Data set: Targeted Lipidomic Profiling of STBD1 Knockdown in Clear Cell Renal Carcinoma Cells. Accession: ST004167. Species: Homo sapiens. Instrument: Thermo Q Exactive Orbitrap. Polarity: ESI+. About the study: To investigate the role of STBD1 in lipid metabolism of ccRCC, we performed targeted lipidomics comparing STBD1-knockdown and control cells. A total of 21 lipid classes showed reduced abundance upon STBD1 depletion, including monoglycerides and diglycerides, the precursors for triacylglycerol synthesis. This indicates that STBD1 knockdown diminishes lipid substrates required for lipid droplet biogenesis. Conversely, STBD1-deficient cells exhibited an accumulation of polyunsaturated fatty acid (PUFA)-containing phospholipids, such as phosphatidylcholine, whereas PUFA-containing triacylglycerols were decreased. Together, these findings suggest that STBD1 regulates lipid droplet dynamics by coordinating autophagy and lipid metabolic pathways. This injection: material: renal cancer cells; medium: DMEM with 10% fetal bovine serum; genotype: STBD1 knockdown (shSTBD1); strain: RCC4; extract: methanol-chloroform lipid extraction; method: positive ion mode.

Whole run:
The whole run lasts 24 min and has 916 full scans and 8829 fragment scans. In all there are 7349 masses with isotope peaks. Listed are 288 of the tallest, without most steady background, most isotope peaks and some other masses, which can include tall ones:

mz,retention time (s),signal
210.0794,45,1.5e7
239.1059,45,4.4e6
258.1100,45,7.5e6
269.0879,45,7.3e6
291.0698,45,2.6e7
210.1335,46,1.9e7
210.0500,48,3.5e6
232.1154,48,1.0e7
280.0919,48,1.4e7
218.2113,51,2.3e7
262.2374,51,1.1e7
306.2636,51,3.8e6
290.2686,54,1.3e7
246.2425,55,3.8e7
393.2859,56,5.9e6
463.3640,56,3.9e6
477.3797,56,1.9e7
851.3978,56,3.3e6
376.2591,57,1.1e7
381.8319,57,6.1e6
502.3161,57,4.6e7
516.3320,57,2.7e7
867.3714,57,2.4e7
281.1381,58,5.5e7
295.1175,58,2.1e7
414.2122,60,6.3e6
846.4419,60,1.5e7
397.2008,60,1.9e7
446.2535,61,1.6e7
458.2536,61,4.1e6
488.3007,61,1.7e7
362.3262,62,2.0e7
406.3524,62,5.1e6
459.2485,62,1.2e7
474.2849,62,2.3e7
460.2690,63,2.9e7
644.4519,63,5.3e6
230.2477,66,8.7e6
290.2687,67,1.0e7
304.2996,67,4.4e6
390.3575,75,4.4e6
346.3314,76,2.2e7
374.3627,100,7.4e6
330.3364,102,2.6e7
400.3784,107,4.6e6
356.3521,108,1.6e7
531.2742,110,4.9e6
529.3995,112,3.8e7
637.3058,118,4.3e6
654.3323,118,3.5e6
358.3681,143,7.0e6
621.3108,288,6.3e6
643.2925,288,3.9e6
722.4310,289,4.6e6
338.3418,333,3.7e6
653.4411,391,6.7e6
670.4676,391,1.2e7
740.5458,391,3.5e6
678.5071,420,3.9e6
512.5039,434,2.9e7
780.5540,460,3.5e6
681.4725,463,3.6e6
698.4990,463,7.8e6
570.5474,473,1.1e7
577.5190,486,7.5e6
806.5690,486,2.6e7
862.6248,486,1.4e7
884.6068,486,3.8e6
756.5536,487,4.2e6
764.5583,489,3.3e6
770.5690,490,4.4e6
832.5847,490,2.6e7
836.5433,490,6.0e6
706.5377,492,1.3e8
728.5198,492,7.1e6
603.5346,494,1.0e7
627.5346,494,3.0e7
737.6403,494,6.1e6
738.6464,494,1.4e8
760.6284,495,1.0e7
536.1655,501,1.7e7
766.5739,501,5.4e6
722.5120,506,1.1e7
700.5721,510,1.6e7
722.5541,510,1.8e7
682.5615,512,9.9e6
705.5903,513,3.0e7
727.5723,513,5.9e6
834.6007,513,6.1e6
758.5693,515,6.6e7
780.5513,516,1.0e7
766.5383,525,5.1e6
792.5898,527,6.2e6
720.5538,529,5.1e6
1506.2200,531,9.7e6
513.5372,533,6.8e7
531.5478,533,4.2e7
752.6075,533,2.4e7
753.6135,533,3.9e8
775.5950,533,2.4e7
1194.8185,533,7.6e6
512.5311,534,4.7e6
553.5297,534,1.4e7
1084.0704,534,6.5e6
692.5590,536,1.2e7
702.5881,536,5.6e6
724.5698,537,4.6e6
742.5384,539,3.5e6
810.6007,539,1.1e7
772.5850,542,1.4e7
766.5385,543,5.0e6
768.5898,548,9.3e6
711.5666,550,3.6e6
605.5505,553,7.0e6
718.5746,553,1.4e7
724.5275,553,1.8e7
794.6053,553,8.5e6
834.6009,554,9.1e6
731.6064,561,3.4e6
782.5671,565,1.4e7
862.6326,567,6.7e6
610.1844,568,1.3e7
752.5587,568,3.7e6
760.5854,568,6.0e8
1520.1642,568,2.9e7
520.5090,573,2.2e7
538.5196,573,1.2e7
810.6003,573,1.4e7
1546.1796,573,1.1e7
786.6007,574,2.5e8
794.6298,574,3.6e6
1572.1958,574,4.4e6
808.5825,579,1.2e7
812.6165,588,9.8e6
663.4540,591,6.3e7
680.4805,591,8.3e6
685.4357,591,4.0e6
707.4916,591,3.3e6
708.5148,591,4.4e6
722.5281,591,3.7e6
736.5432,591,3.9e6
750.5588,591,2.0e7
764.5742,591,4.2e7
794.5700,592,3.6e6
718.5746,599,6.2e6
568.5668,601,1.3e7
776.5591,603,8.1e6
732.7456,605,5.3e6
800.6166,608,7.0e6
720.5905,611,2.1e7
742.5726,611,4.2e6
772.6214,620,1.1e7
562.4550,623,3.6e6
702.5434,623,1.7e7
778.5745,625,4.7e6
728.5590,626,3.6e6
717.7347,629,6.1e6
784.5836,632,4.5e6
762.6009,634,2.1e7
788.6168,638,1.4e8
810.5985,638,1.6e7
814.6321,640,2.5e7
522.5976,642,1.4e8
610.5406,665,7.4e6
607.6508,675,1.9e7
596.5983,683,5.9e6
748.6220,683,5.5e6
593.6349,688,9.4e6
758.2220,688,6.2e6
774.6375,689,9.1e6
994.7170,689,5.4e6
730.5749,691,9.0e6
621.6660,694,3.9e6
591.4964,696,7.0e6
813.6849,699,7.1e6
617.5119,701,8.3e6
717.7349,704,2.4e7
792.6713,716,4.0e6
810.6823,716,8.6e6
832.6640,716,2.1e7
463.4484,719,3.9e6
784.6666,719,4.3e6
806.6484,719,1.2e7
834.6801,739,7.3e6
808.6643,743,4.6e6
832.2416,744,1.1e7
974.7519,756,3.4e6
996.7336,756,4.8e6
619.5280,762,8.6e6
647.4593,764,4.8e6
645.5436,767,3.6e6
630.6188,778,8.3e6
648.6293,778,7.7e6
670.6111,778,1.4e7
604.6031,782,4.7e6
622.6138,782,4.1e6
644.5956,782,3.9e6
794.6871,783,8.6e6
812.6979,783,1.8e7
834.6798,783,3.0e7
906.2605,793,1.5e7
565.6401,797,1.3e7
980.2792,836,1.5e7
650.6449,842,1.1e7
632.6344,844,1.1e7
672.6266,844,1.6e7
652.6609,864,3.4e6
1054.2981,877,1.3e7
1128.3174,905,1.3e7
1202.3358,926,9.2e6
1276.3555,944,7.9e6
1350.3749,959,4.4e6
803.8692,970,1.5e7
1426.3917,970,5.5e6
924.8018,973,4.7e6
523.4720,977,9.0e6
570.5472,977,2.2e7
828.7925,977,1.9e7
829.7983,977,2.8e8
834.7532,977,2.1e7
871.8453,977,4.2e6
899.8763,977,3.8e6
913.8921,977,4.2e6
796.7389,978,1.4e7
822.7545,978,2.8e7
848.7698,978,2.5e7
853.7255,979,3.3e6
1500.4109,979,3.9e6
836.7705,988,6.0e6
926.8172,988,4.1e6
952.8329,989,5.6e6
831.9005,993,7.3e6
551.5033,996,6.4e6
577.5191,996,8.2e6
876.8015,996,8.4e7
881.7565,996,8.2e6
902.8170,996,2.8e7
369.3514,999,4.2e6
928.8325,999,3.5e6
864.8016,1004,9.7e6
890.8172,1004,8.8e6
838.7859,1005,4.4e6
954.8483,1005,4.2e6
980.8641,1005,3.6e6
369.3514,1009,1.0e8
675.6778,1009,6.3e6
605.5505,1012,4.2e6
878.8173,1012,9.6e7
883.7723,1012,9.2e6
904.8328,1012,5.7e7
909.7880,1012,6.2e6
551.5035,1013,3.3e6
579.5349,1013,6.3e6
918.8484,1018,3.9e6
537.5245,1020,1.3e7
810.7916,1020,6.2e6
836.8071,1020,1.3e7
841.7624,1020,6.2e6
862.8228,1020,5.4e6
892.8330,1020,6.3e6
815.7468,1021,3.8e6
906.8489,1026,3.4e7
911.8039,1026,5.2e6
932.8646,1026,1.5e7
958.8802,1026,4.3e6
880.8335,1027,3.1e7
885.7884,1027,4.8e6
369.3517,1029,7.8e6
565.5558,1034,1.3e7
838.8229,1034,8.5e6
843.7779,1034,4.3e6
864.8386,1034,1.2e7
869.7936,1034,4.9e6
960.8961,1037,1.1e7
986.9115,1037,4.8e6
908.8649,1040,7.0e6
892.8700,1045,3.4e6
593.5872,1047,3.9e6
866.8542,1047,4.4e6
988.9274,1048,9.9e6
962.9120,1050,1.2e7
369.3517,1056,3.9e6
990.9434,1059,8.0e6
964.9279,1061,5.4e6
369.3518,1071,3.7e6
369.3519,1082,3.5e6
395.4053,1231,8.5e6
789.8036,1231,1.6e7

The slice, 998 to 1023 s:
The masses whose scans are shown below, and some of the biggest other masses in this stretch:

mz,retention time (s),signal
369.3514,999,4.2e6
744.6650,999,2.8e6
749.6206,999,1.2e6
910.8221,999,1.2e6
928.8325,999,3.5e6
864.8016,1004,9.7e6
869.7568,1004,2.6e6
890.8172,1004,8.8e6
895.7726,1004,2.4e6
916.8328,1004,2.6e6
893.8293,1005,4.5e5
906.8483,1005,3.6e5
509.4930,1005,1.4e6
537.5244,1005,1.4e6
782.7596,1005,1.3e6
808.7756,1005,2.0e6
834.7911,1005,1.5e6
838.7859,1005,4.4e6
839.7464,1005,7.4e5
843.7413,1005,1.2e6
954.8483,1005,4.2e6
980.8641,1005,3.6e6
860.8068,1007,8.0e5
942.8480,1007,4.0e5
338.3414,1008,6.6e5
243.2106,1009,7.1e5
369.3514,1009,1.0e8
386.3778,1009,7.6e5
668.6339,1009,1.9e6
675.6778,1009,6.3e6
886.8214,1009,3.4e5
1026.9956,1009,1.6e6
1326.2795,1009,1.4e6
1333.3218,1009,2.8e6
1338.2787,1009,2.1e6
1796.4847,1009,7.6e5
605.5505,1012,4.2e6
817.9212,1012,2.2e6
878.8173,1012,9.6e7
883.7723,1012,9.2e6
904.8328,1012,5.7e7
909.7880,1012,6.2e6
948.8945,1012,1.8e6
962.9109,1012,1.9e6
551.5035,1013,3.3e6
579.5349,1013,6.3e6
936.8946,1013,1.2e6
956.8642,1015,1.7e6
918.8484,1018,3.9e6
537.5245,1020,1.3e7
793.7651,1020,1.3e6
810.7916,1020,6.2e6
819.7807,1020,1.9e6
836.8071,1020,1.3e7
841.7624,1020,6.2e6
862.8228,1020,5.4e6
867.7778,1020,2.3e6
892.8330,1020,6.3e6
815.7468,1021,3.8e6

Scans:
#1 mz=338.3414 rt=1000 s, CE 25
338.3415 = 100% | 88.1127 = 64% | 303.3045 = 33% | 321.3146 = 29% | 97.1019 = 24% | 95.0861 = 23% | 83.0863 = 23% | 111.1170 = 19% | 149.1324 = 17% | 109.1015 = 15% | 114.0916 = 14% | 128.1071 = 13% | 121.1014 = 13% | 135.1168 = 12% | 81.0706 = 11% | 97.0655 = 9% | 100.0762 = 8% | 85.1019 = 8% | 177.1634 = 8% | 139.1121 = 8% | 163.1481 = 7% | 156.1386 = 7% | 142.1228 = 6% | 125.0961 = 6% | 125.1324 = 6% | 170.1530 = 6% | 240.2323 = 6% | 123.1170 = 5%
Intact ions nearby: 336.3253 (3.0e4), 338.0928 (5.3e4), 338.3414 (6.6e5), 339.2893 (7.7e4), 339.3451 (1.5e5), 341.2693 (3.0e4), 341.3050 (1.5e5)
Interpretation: Likely formula C22H43NO ([M+H]+, ion C22H44NO+).
Fragment ions:
m/z 338.3415 C22H44NO+ precursor
m/z 163.1481 C12H19+
m/z 156.1386 C9H18NO+
m/z 149.1324 C11H17+
m/z 142.1228 C8H16NO+
m/z 139.1121 C9H15O+
m/z 135.1168 C10H15+
m/z 128.1071 C7H14NO+
m/z 125.1324 C9H17+
m/z 125.0961 C8H13O+
m/z 123.1170 C9H15+
m/z 121.1014 C9H13+
m/z 114.0916 C6H12NO+
m/z 111.1170 C8H15+
m/z 109.1015 C8H13+
m/z 100.0762 C5H10NO+
m/z 97.1019 C7H13+
m/z 97.0655 C6H9O+
m/z 95.0861 C7H11+
m/z 88.1127 C5H14N+
m/z 85.1019 C6H13+
m/z 83.0863 C6H11+
m/z 81.0706 C6H9+

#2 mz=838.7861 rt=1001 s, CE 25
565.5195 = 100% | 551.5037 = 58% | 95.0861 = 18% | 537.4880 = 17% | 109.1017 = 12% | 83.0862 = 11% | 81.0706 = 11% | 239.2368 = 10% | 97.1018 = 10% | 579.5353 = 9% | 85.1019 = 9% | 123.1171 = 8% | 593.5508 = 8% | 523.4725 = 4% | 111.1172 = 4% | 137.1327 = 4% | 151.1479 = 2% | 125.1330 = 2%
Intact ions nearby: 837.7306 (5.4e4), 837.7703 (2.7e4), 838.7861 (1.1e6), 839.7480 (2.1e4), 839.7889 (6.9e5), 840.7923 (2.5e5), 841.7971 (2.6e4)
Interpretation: triacylglycerol; TG 49:0; C52H100O6; [M+NH4]+.
Fragment ions:
m/z 137.1327 C10H17+
m/z 123.1171 C9H15+
m/z 111.1172 C8H15+
m/z 109.1017 C8H13+
m/z 97.1018 C7H13+
m/z 95.0861 C7H11+
m/z 85.1019 C6H13+
m/z 83.0862 C6H11+
m/z 81.0706 C6H9+

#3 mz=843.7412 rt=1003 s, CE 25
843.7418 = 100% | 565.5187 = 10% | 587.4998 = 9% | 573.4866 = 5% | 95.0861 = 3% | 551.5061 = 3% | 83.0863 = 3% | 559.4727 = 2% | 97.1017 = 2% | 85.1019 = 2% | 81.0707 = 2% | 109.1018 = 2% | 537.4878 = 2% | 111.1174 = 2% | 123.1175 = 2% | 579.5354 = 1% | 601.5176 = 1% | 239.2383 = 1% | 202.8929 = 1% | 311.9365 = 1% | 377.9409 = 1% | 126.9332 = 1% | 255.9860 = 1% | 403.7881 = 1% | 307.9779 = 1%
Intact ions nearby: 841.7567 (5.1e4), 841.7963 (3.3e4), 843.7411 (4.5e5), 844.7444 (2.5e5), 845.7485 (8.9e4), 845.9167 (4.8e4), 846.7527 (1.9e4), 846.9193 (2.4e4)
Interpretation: Appears at about the same time as scan 2, and the two masses fit one molecule, C52H100O6, as [M+NH4]+ there and [M+Na]+ here. The ion is then C52H100NaO6+.
Fragment ions:
m/z 843.7418 C52H100NaO6+ precursor
m/z 579.5354 C35H72NaO4+
m/z 573.4866 C35H66NaO4+
m/z 565.5187 C34H70NaO4+
m/z 559.4727 C34H64NaO4+
m/z 551.5061 C35H67O4+
m/z 537.4878 C32H66NaO4+
m/z 239.2383 C16H31O+
m/z 123.1175 C9H15+
m/z 111.1174 C8H15+
m/z 109.1018 C8H13+
m/z 97.1017 C7H13+
m/z 95.0861 C7H11+
m/z 85.1019 C6H13+
m/z 83.0863 C6H11+
m/z 81.0707 C6H9+

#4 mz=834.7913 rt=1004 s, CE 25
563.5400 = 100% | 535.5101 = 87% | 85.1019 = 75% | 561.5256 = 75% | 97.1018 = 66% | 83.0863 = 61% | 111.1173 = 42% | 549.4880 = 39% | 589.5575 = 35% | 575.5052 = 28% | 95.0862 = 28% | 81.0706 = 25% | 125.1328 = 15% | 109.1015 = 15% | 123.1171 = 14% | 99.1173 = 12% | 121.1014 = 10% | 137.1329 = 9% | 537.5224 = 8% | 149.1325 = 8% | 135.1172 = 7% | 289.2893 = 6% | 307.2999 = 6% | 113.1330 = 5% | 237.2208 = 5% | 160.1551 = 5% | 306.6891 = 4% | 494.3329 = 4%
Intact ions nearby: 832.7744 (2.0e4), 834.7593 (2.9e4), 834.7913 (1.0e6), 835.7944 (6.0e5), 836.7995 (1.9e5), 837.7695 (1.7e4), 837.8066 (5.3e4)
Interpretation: The ion is C53H104NO5+.
Fragment ions:
m/z 589.5575 C39H73O3+
m/z 561.5256 C37H69O3+
m/z 535.5101 C35H67O3+
m/z 149.1325 C11H17+
m/z 137.1329 C10H17+
m/z 135.1172 C10H15+
m/z 125.1328 C9H17+
m/z 123.1171 C9H15+
m/z 121.1014 C9H13+
m/z 113.1330 C8H17+
m/z 111.1173 C8H15+
m/z 109.1015 C8H13+
m/z 99.1173 C7H15+
m/z 97.1018 C7H13+
m/z 95.0862 C7H11+
m/z 85.1019 C6H13+
m/z 83.0863 C6H11+
m/z 81.0706 C6H9+

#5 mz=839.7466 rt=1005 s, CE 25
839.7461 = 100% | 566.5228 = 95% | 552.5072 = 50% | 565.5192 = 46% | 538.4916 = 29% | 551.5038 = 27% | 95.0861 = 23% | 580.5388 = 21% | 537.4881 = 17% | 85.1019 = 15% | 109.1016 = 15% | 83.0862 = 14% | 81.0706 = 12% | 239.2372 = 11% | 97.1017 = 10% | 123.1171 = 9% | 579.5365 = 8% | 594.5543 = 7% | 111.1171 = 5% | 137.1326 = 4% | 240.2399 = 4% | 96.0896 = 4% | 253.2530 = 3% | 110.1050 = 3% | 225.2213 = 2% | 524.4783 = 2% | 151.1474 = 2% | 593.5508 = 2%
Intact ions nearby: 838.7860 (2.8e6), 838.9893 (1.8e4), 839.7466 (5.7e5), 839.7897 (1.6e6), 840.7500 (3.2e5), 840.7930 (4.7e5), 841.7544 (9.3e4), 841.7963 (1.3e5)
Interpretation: The ion is C53H100NaO5+. Another ion of the same compound would help confirm this. The spectrum may be mixed.

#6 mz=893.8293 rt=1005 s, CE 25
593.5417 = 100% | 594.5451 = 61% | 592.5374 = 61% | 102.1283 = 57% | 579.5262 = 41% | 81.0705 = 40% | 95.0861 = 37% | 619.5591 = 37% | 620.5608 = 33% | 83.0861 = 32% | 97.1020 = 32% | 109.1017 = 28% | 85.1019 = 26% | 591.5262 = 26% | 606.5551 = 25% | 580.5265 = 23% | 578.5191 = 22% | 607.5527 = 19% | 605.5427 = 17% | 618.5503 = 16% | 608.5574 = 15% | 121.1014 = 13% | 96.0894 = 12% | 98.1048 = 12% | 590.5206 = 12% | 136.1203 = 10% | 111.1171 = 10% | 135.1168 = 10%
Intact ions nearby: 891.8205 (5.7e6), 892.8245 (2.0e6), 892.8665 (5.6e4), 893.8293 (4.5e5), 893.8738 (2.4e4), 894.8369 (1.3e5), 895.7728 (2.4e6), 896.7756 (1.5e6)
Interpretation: The ion is C55H109N2O6+. Another ion of the same compound would help confirm this.
Fragment ions:
m/z 591.5262 C37H69NO4+•
m/z 135.1168 C10H15+
m/z 121.1014 C9H13+
m/z 111.1171 C8H15+
m/z 109.1017 C8H13+
m/z 102.1283 C6H16N+
m/z 97.1020 C7H13+
m/z 95.0861 C7H11+
m/z 85.1019 C6H13+
m/z 83.0861 C6H11+
m/z 81.0705 C6H9+

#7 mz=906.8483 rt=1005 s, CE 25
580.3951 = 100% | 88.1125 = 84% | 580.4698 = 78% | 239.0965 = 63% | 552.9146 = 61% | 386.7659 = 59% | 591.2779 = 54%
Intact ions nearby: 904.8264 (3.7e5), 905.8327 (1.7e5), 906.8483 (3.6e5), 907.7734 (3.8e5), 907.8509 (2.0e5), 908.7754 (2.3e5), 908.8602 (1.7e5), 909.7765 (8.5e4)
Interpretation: Ion formula probably C57H112NO6+. Much of the strong signal is not assigned to this ion.

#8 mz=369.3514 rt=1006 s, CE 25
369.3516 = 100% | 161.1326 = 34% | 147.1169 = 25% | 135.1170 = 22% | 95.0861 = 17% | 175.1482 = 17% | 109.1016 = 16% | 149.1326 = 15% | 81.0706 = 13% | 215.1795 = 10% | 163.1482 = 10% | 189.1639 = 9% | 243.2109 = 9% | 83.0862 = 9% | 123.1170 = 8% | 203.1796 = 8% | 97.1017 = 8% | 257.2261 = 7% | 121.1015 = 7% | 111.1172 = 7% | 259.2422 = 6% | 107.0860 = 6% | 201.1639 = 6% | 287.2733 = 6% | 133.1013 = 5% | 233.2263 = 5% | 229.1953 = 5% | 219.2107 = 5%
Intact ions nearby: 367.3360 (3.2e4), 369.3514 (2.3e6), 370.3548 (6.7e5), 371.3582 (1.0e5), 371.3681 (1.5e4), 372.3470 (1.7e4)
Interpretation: [M+H-2H2O]+ of C27H48O2; a weak lead is 5-beta-cholestan-3-beta,6-beta-diol, CC(C)CCCC(C)C1CCC2C3CC(O)C4CC(O)CCC4(C)C3CCC12C or something close to it.
Fragment ions:
m/z 369.3516 C27H45+ precursor
m/z 229.1953 C17H25+
m/z 215.1795 C16H23+
m/z 203.1796 C15H23+
m/z 201.1639 C15H21+
m/z 189.1639 C14H21+
m/z 175.1482 C13H19+
m/z 163.1482 C12H19+
m/z 161.1326 C12H17+
m/z 149.1326 C11H17+
m/z 147.1169 C11H15+
m/z 135.1170 C10H15+
m/z 133.1013 C10H13+
m/z 123.1170 C9H15+
m/z 121.1015 C9H13+
m/z 111.1172 C8H15+
m/z 109.1016 C8H13+
m/z 107.0860 C8H11+
m/z 97.1017 C7H13+
m/z 95.0861 C7H11+
m/z 83.0862 C6H11+
m/z 81.0706 C6H9+

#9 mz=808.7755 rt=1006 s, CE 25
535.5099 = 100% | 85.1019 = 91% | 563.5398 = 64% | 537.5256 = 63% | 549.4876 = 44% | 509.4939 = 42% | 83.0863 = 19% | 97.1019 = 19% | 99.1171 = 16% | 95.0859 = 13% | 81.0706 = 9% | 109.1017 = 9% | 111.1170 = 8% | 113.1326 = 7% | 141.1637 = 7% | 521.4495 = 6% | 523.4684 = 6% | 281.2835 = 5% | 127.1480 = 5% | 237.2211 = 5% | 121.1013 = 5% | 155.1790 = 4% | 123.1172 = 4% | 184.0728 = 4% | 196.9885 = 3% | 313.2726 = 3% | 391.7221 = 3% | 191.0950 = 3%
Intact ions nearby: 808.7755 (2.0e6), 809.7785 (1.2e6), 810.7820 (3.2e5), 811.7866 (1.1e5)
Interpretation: C51H98O5, seen as [M+NH4]+: TG O-48:1.
Fragment ions:
m/z 537.5256 C35H69O3+
m/z 535.5099 C35H67O3+
m/z 509.4939 C33H65O3+
m/z 141.1637 C10H21+
m/z 127.1480 C9H19+
m/z 123.1172 C9H15+
m/z 113.1326 C8H17+
m/z 111.1170 C8H15+
m/z 109.1017 C8H13+
m/z 99.1171 C7H15+
m/z 97.1019 C7H13+
m/z 95.0859 C7H11+
m/z 85.1019 C6H13+
m/z 83.0863 C6H11+
m/z 81.0706 C6H9+

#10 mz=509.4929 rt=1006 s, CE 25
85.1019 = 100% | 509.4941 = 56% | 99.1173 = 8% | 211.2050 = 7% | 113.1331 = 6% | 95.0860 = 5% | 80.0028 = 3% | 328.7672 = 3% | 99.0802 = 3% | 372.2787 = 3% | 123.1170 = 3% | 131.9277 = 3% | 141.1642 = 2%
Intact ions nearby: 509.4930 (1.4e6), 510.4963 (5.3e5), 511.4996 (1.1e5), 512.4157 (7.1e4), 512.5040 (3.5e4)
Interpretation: Appears at about the same time as scan 9, whose fragments include this mass, so it may be a piece broken off in the ion source. From this scan alone: Ion formula probably C33H65O3+. A better scan would help confirm this.
Fragment ions:
m/z 509.4941 C33H65O3+ precursor
m/z 113.1331 C8H17+
m/z 99.1173 C7H15+
m/z 95.0860 C7H11+
m/z 85.1019 C6H13+

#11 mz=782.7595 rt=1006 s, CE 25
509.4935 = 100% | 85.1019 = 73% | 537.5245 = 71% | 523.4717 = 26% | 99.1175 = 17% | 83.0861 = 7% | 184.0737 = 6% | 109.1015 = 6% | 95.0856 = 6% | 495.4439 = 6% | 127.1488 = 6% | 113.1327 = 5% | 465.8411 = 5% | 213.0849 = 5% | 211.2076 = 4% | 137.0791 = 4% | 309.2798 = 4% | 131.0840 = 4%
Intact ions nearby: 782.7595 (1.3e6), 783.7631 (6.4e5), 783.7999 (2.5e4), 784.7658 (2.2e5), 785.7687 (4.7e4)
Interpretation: The ion is C49H100NO5+.

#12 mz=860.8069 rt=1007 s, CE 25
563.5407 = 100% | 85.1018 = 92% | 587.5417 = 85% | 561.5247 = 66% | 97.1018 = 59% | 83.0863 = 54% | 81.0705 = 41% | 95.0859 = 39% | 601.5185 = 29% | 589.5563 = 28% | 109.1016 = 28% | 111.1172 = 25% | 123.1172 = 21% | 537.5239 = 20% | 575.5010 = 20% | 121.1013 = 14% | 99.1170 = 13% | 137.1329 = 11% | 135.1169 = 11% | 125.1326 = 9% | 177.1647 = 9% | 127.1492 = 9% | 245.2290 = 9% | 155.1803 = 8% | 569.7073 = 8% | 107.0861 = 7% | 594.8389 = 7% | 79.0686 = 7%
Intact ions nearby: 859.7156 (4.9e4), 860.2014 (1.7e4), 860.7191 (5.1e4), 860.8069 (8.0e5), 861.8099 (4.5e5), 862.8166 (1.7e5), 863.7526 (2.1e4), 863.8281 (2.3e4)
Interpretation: The ion is C55H106NO5+.
Fragment ions:
m/z 587.5417 C39H71O3+
m/z 177.1647 C13H21+
m/z 155.1803 C11H23+
m/z 137.1329 C10H17+
m/z 135.1169 C10H15+
m/z 127.1492 C9H19+
m/z 125.1326 C9H17+
m/z 123.1172 C9H15+
m/z 121.1013 C9H13+
m/z 111.1172 C8H15+
m/z 109.1016 C8H13+
m/z 107.0861 C8H11+
m/z 99.1170 C7H15+
m/z 97.1018 C7H13+
m/z 95.0859 C7H11+
m/z 85.1018 C6H13+
m/z 83.0863 C6H11+
m/z 81.0705 C6H9+

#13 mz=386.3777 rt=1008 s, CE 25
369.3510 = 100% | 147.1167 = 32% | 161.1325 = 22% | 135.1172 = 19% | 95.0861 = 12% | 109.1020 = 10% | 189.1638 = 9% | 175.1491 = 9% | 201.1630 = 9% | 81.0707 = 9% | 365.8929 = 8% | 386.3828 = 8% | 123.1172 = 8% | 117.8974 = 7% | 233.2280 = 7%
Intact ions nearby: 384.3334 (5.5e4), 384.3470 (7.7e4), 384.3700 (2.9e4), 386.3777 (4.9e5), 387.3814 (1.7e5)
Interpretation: The ion is C27H48N+.

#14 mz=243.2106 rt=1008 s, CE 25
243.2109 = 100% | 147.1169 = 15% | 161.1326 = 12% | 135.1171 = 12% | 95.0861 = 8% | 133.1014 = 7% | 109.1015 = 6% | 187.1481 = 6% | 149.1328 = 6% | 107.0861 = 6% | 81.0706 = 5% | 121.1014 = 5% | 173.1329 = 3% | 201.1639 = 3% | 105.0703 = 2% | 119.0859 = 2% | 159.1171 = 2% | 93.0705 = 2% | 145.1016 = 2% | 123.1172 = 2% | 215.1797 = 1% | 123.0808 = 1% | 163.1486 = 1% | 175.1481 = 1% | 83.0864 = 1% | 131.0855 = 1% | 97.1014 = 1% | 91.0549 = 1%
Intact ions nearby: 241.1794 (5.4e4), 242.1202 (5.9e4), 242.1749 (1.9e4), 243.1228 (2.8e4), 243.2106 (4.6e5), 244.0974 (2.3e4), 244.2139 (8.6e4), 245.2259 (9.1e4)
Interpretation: The ion is C18H27+.
Fragment ions:
m/z 243.2109 C18H27+ precursor
m/z 215.1797 C16H23+ (C2H4 lost)
m/z 201.1639 C15H21+ (C3H6 lost)
m/z 187.1481 C14H19+ (C4H8 lost)
m/z 175.1481 C13H19+ (C5H8 lost)
m/z 173.1329 C13H17+ (C5H10 lost)
m/z 163.1486 C12H19+ (C6H8 lost)
m/z 161.1326 C12H17+ (C6H10 lost)
m/z 159.1171 C12H15+ (C6H12 lost)
m/z 149.1328 C11H17+ (C7H10 lost)
m/z 147.1169 C11H15+ (C7H12 lost)
m/z 145.1016 C11H13+ (C7H14 lost)
m/z 135.1171 C10H15+
m/z 133.1014 C10H13+
m/z 131.0855 C10H11+
m/z 123.1172 C9H15+
m/z 121.1014 C9H13+
m/z 119.0859 C9H11+
m/z 109.1015 C8H13+
m/z 107.0861 C8H11+
m/z 105.0703 C8H9+
m/z 97.1014 C7H13+
m/z 95.0861 C7H11+
m/z 93.0705 C7H9+
m/z 91.0549 C7H7+
m/z 83.0864 C6H11+
m/z 81.0706 C6H9+

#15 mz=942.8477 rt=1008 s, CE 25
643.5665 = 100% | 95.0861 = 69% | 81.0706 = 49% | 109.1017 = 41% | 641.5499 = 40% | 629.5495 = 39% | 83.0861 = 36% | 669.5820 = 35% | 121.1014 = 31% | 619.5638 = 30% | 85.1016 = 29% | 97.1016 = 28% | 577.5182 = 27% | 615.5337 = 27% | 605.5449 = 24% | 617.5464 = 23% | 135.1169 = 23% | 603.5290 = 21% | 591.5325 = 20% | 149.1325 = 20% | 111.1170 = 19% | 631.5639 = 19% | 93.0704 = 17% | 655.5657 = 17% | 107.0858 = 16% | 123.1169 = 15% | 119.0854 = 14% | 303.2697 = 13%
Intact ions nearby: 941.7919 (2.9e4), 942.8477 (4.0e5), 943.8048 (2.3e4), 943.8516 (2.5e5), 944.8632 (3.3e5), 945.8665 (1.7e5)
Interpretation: The ion is C60H112NO6+.
Fragment ions:
m/z 303.2697 C21H35O+
m/z 149.1325 C11H17+
m/z 135.1169 C10H15+
m/z 123.1169 C9H15+
m/z 121.1014 C9H13+
m/z 119.0854 C9H11+
m/z 111.1170 C8H15+
m/z 109.1017 C8H13+
m/z 107.0858 C8H11+
m/z 97.1016 C7H13+
m/z 95.0861 C7H11+
m/z 93.0704 C7H9+
m/z 85.1016 C6H13+
m/z 83.0861 C6H11+
m/z 81.0706 C6H9+

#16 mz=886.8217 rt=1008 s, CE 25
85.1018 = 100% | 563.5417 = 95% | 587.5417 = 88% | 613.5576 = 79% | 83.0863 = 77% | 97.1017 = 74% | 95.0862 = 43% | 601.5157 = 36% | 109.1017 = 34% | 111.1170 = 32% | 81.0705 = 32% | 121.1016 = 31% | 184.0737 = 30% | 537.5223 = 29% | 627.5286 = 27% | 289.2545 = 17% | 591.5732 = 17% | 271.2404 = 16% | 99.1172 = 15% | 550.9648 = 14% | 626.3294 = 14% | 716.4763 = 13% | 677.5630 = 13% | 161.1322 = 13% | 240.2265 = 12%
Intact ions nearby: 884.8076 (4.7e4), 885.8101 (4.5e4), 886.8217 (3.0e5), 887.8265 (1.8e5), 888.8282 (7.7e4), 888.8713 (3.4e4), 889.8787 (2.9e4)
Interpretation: Likely formula C57H104O5 ([M+NH4]+, ion C57H108NO5+).
Fragment ions:
m/z 613.5576 C41H73O3+
m/z 591.5732 C39H75O3+
m/z 587.5417 C39H71O3+
m/z 563.5417 C37H71O3+
m/z 289.2545 C20H33O+
m/z 121.1016 C9H13+
m/z 111.1170 C8H15+
m/z 109.1017 C8H13+
m/z 99.1172 C7H15+
m/z 97.1017 C7H13+
m/z 95.0862 C7H11+
m/z 85.1018 C6H13+
m/z 83.0863 C6H11+
m/z 81.0705 C6H9+

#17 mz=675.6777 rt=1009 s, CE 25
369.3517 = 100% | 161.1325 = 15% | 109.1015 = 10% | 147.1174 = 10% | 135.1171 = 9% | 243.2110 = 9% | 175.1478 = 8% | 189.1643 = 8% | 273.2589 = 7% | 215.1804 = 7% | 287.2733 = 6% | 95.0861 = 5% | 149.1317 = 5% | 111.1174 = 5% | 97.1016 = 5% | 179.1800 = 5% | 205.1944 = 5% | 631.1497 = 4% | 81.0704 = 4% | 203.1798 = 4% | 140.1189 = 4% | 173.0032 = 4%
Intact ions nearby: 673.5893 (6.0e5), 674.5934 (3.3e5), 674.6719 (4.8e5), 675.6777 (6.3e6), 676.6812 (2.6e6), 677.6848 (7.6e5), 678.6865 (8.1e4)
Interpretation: Low-mass fragments fit 147.1174 C11H15+, 135.1171 C10H15+, 111.1174 C8H15+, 109.1015 C8H13+, 97.1016 C7H13+, 95.0861 C7H11+.

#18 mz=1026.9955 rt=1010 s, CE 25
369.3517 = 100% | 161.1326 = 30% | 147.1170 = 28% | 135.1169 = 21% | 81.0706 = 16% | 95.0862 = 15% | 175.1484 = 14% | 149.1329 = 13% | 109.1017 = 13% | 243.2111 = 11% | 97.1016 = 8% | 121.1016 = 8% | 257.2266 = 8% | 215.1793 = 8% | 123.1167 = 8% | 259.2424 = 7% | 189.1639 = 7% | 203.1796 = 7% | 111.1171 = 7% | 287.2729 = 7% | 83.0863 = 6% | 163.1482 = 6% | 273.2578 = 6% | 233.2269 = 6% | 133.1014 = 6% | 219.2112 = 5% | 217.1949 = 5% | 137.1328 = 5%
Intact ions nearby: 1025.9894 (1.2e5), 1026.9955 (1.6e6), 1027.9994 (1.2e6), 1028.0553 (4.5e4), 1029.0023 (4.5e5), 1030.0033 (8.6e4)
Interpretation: Low-mass fragments fit 149.1329 C11H17+, 133.1014 C10H13+, 121.1016 C9H13+, 111.1171 C8H15+, 109.1017 C8H13+, 97.1016 C7H13+, 95.0862 C7H11+, 83.0863 C6H11+, 81.0706 C6H9+.

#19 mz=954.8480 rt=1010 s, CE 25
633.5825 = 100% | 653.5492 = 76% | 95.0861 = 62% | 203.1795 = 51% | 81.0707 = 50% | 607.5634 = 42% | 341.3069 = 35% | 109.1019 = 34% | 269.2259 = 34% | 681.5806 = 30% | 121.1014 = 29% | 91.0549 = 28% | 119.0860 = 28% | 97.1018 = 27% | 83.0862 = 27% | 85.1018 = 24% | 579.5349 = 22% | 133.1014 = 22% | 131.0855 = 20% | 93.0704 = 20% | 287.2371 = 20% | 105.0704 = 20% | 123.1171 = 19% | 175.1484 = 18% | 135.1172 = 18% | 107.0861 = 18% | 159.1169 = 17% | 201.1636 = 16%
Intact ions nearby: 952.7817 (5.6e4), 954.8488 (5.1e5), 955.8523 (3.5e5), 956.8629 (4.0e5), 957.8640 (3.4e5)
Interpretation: The ion is C61H112NO6+.
Fragment ions:
m/z 341.3069 C21H41O3+
m/z 203.1795 C15H23+
m/z 175.1484 C13H19+
m/z 159.1169 C12H15+
m/z 135.1172 C10H15+
m/z 133.1014 C10H13+
m/z 131.0855 C10H11+
m/z 123.1171 C9H15+
m/z 121.1014 C9H13+
m/z 119.0860 C9H11+
m/z 109.1019 C8H13+
m/z 107.0861 C8H11+
m/z 105.0704 C8H9+
m/z 97.1018 C7H13+
m/z 95.0861 C7H11+
m/z 93.0704 C7H9+
m/z 91.0549 C7H7+
m/z 85.1018 C6H13+
m/z 83.0862 C6H11+
m/z 81.0707 C6H9+

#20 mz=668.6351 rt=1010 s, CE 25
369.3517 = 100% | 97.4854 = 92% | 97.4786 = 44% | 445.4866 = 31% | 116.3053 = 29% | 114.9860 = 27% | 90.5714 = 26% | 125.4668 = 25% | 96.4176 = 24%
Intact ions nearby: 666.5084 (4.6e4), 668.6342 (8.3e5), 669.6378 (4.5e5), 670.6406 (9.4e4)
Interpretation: Ion formula probably C45H82NO2+. Much of the strong signal is not assigned to this ion.

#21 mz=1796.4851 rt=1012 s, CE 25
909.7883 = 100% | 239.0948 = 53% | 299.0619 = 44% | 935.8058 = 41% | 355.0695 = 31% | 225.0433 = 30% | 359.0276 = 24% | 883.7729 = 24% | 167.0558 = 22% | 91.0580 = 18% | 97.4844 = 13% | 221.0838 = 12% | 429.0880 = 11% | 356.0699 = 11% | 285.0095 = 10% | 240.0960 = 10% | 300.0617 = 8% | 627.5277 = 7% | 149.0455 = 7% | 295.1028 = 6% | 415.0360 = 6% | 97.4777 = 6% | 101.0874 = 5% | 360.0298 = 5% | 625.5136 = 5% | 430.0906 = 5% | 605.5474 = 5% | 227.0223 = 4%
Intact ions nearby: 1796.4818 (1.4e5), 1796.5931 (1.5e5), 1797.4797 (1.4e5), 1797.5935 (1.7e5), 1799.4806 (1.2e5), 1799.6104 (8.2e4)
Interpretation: Reads as siloxane background ion. A better scan would help confirm this. The spectrum may be mixed.

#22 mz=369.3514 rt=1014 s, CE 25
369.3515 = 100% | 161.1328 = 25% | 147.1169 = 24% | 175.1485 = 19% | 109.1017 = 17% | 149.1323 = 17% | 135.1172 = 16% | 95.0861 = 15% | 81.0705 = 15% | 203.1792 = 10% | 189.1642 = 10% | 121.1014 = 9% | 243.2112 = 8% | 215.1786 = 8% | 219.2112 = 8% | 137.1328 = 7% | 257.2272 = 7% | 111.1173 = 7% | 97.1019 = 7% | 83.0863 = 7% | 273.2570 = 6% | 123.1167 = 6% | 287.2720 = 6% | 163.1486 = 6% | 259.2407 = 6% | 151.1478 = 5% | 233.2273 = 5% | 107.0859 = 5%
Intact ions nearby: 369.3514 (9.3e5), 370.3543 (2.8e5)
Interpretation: [M+H-H2O]+ of C27H46O; best candidate, uncertain: Cholesterol, CC(C)CCCC(C)C1CCC2C3CC=C4CC(O)CCC4(C)C3CCC12C. Likely class: Steroids and steroid derivatives.
Ranked candidates for C27H46O [M+H-H2O]+:
Cholesterol, CC(C)CCCC(C)C1CCC2C3CC=C4CC(O)CCC4(C)C3CCC12C (0.53)
something else (0.47)
Fragment ions:
m/z 369.3515 C27H45+ precursor
m/z 257.2272 C19H29+
m/z 243.2112 C18H27+
m/z 233.2273 C17H29+
m/z 219.2112 C16H27+
m/z 189.1642 C14H21+
m/z 175.1485 C13H19+
m/z 163.1486 C12H19+
m/z 161.1328 C12H17+
m/z 149.1323 C11H17+
m/z 147.1169 C11H15+
m/z 137.1328 C10H17+
m/z 135.1172 C10H15+
m/z 123.1167 C9H15+
m/z 121.1014 C9H13+
m/z 111.1173 C8H15+
m/z 109.1017 C8H13+
m/z 107.0859 C8H11+
m/z 97.1019 C7H13+
m/z 95.0861 C7H11+
m/z 83.0863 C6H11+
m/z 81.0705 C6H9+

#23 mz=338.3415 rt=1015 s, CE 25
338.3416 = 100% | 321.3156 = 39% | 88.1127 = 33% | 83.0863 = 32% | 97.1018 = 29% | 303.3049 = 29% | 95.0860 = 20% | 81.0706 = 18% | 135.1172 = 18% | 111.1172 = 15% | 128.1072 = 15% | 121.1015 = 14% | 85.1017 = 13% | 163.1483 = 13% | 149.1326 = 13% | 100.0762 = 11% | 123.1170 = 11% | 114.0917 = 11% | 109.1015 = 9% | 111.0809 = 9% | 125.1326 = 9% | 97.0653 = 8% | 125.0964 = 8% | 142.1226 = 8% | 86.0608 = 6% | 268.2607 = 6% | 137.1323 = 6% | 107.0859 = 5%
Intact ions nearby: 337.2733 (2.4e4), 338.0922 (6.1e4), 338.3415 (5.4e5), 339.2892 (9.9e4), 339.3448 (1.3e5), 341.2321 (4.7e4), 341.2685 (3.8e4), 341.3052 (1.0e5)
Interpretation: The ion is C22H44NO+. Possibly formed in the source.
Fragment ions:
m/z 338.3416 C22H44NO+ precursor
m/z 163.1483 C12H19+
m/z 149.1326 C11H17+
m/z 142.1226 C8H16NO+
m/z 137.1323 C10H17+
m/z 135.1172 C10H15+
m/z 128.1072 C7H14NO+
m/z 125.1326 C9H17+
m/z 125.0964 C8H13O+
m/z 123.1170 C9H15+
m/z 121.1015 C9H13+
m/z 114.0917 C6H12NO+
m/z 111.1172 C8H15+
m/z 111.0809 C7H11O+
m/z 109.1015 C8H13+
m/z 107.0859 C8H11+
m/z 100.0762 C5H10NO+
m/z 97.1018 C7H13+
m/z 97.0653 C6H9O+
m/z 95.0860 C7H11+
m/z 88.1127 C5H14N+
m/z 86.0608 C4H8NO+
m/z 85.1017 C6H13+
m/z 83.0863 C6H11+
m/z 81.0706 C6H9+

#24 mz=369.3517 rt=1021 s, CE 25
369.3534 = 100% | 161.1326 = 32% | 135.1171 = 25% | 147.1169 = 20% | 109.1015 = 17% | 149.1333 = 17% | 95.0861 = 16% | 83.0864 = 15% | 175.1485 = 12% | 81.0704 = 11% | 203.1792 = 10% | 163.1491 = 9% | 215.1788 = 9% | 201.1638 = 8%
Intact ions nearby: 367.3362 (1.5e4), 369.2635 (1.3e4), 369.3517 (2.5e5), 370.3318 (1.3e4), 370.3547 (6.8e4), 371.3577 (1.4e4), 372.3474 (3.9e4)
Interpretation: [M+H-2H2O]+ of C27H48O2; a weak lead is 5-beta-cholestan-3-beta,6-beta-diol, CC(C)CCCC(C)C1CCC2C3CC(O)C4CC(O)CCC4(C)C3CCC12C or something close to it.
Fragment ions:
m/z 369.3534 C27H45+ precursor
m/z 201.1638 C15H21+
m/z 175.1485 C13H19+
m/z 163.1491 C12H19+
m/z 161.1326 C12H17+
m/z 149.1333 C11H17+
m/z 147.1169 C11H15+
m/z 135.1171 C10H15+
m/z 109.1015 C8H13+
m/z 95.0861 C7H11+
m/z 83.0864 C6H11+
m/z 81.0704 C6H9+

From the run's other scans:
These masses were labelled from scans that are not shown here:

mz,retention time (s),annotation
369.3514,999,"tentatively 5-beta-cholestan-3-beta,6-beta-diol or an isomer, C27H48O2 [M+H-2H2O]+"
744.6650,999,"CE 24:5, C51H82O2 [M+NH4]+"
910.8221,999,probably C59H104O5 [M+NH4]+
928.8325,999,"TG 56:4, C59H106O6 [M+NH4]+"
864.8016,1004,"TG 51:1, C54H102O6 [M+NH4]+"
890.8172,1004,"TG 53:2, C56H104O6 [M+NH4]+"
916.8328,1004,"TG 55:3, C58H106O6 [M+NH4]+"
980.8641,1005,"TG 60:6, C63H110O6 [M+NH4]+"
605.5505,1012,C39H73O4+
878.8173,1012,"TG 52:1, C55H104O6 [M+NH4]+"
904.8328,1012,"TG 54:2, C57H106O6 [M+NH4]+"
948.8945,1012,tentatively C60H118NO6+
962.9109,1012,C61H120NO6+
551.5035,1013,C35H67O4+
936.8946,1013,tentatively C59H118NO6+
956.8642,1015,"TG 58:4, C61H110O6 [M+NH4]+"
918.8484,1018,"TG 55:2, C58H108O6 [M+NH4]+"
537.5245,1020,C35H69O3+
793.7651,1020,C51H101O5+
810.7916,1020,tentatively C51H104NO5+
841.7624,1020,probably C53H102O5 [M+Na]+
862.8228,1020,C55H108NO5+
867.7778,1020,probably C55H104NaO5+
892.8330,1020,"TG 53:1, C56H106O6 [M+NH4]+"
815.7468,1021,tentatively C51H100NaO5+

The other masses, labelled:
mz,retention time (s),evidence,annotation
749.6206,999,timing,probably [M+Na]+ of the molecule that gives 744.6650 (CE 24:5)
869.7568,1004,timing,probably [M+Na]+ of the molecule that gives 864.8016 (TG 51:1)
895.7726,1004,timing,probably [M+Na]+ of the molecule that gives 890.8172 (TG 53:2)
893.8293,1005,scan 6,probably C55H109N2O6+
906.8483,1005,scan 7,tentatively C57H112NO6+ (the spectrum may be mixed)
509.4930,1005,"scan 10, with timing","C33H65O3+, probably an in-source fragment of the molecule that gives 808.7756 (putatively TG O-48:1)"
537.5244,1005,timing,probably an in-source fragment of the molecule that gives 808.7756 (putatively TG O-48:1)
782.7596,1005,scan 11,probably C49H100NO5+
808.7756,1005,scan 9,"putatively TG O-48:1, C51H98O5 [M+NH4]+"
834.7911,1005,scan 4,C53H104NO5+
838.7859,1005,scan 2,"TG 49:0, C52H100O6 [M+NH4]+"
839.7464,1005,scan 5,probably C53H100NaO5+ (the spectrum may be mixed)
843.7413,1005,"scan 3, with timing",probably [M+Na]+ of the molecule that gives 838.7859 (TG 49:0)
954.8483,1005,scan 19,C61H112NO6+
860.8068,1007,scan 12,C55H106NO5+
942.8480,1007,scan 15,C60H112NO6+
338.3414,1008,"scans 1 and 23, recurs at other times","probably C22H43NO [M+H]+ (perhaps background, or a peak's tail)"
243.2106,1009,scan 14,C18H27+
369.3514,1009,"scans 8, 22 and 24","tentatively 5-beta-cholestan-3-beta,6-beta-diol or an isomer, C27H48O2 [M+H-2H2O]+"
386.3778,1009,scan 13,probably C27H48N+
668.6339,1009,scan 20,tentatively C45H82NO2+ (the spectrum may be mixed)
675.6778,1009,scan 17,no label
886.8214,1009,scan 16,probably C57H104O5 [M+NH4]+
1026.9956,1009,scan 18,no label
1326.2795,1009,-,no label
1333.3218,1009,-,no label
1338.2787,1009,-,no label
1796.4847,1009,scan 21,probably a siloxane background ion
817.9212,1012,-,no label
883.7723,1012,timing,probably [M+Na]+ of the molecule that gives 878.8173 (TG 52:1)
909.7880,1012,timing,probably [M+Na]+ of the molecule that gives 904.8328 (TG 54:2)
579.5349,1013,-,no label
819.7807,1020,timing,probably [M+H]+ of the molecule that gives 841.7624 (C53H102O5)
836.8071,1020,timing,probably [M+NH4]+ of the molecule that gives 841.7624 (C53H102O5)

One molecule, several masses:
- At 999 s, 2 masses probably come from one molecule, CE 24:5 (C51H82O2): 744.6650 [M+NH4]+ and 749.6206 [M+Na]+.
- At 1004 s, 2 masses probably come from one molecule, TG 51:1 (C54H102O6): 864.8016 [M+NH4]+ and 869.7568 [M+Na]+.
- At 1004 s, 2 masses probably come from one molecule, TG 53:2 (C56H104O6): 890.8172 [M+NH4]+ and 895.7726 [M+Na]+.
- At 1005 s, 2 masses probably come from one molecule, TG 49:0 (C52H100O6): 838.7859 [M+NH4]+ and 843.7413 [M+Na]+.
- At 1005 s, 3 masses probably come from one molecule, putatively TG O-48:1 (C51H98O5): 808.7756 [M+NH4]+, 509.4930 fragment and 537.5244 fragment.
- At 1012 s, 2 masses probably come from one molecule, TG 52:1 (C55H104O6): 878.8173 [M+NH4]+ and 883.7723 [M+Na]+.
- At 1012 s, 2 masses probably come from one molecule, TG 54:2 (C57H106O6): 904.8328 [M+NH4]+ and 909.7880 [M+Na]+.
- At 1020 s, 3 masses probably come from one molecule, C53H102O5: 841.7624 [M+Na]+, 819.7807 [M+H]+ and 836.8071 [M+NH4]+.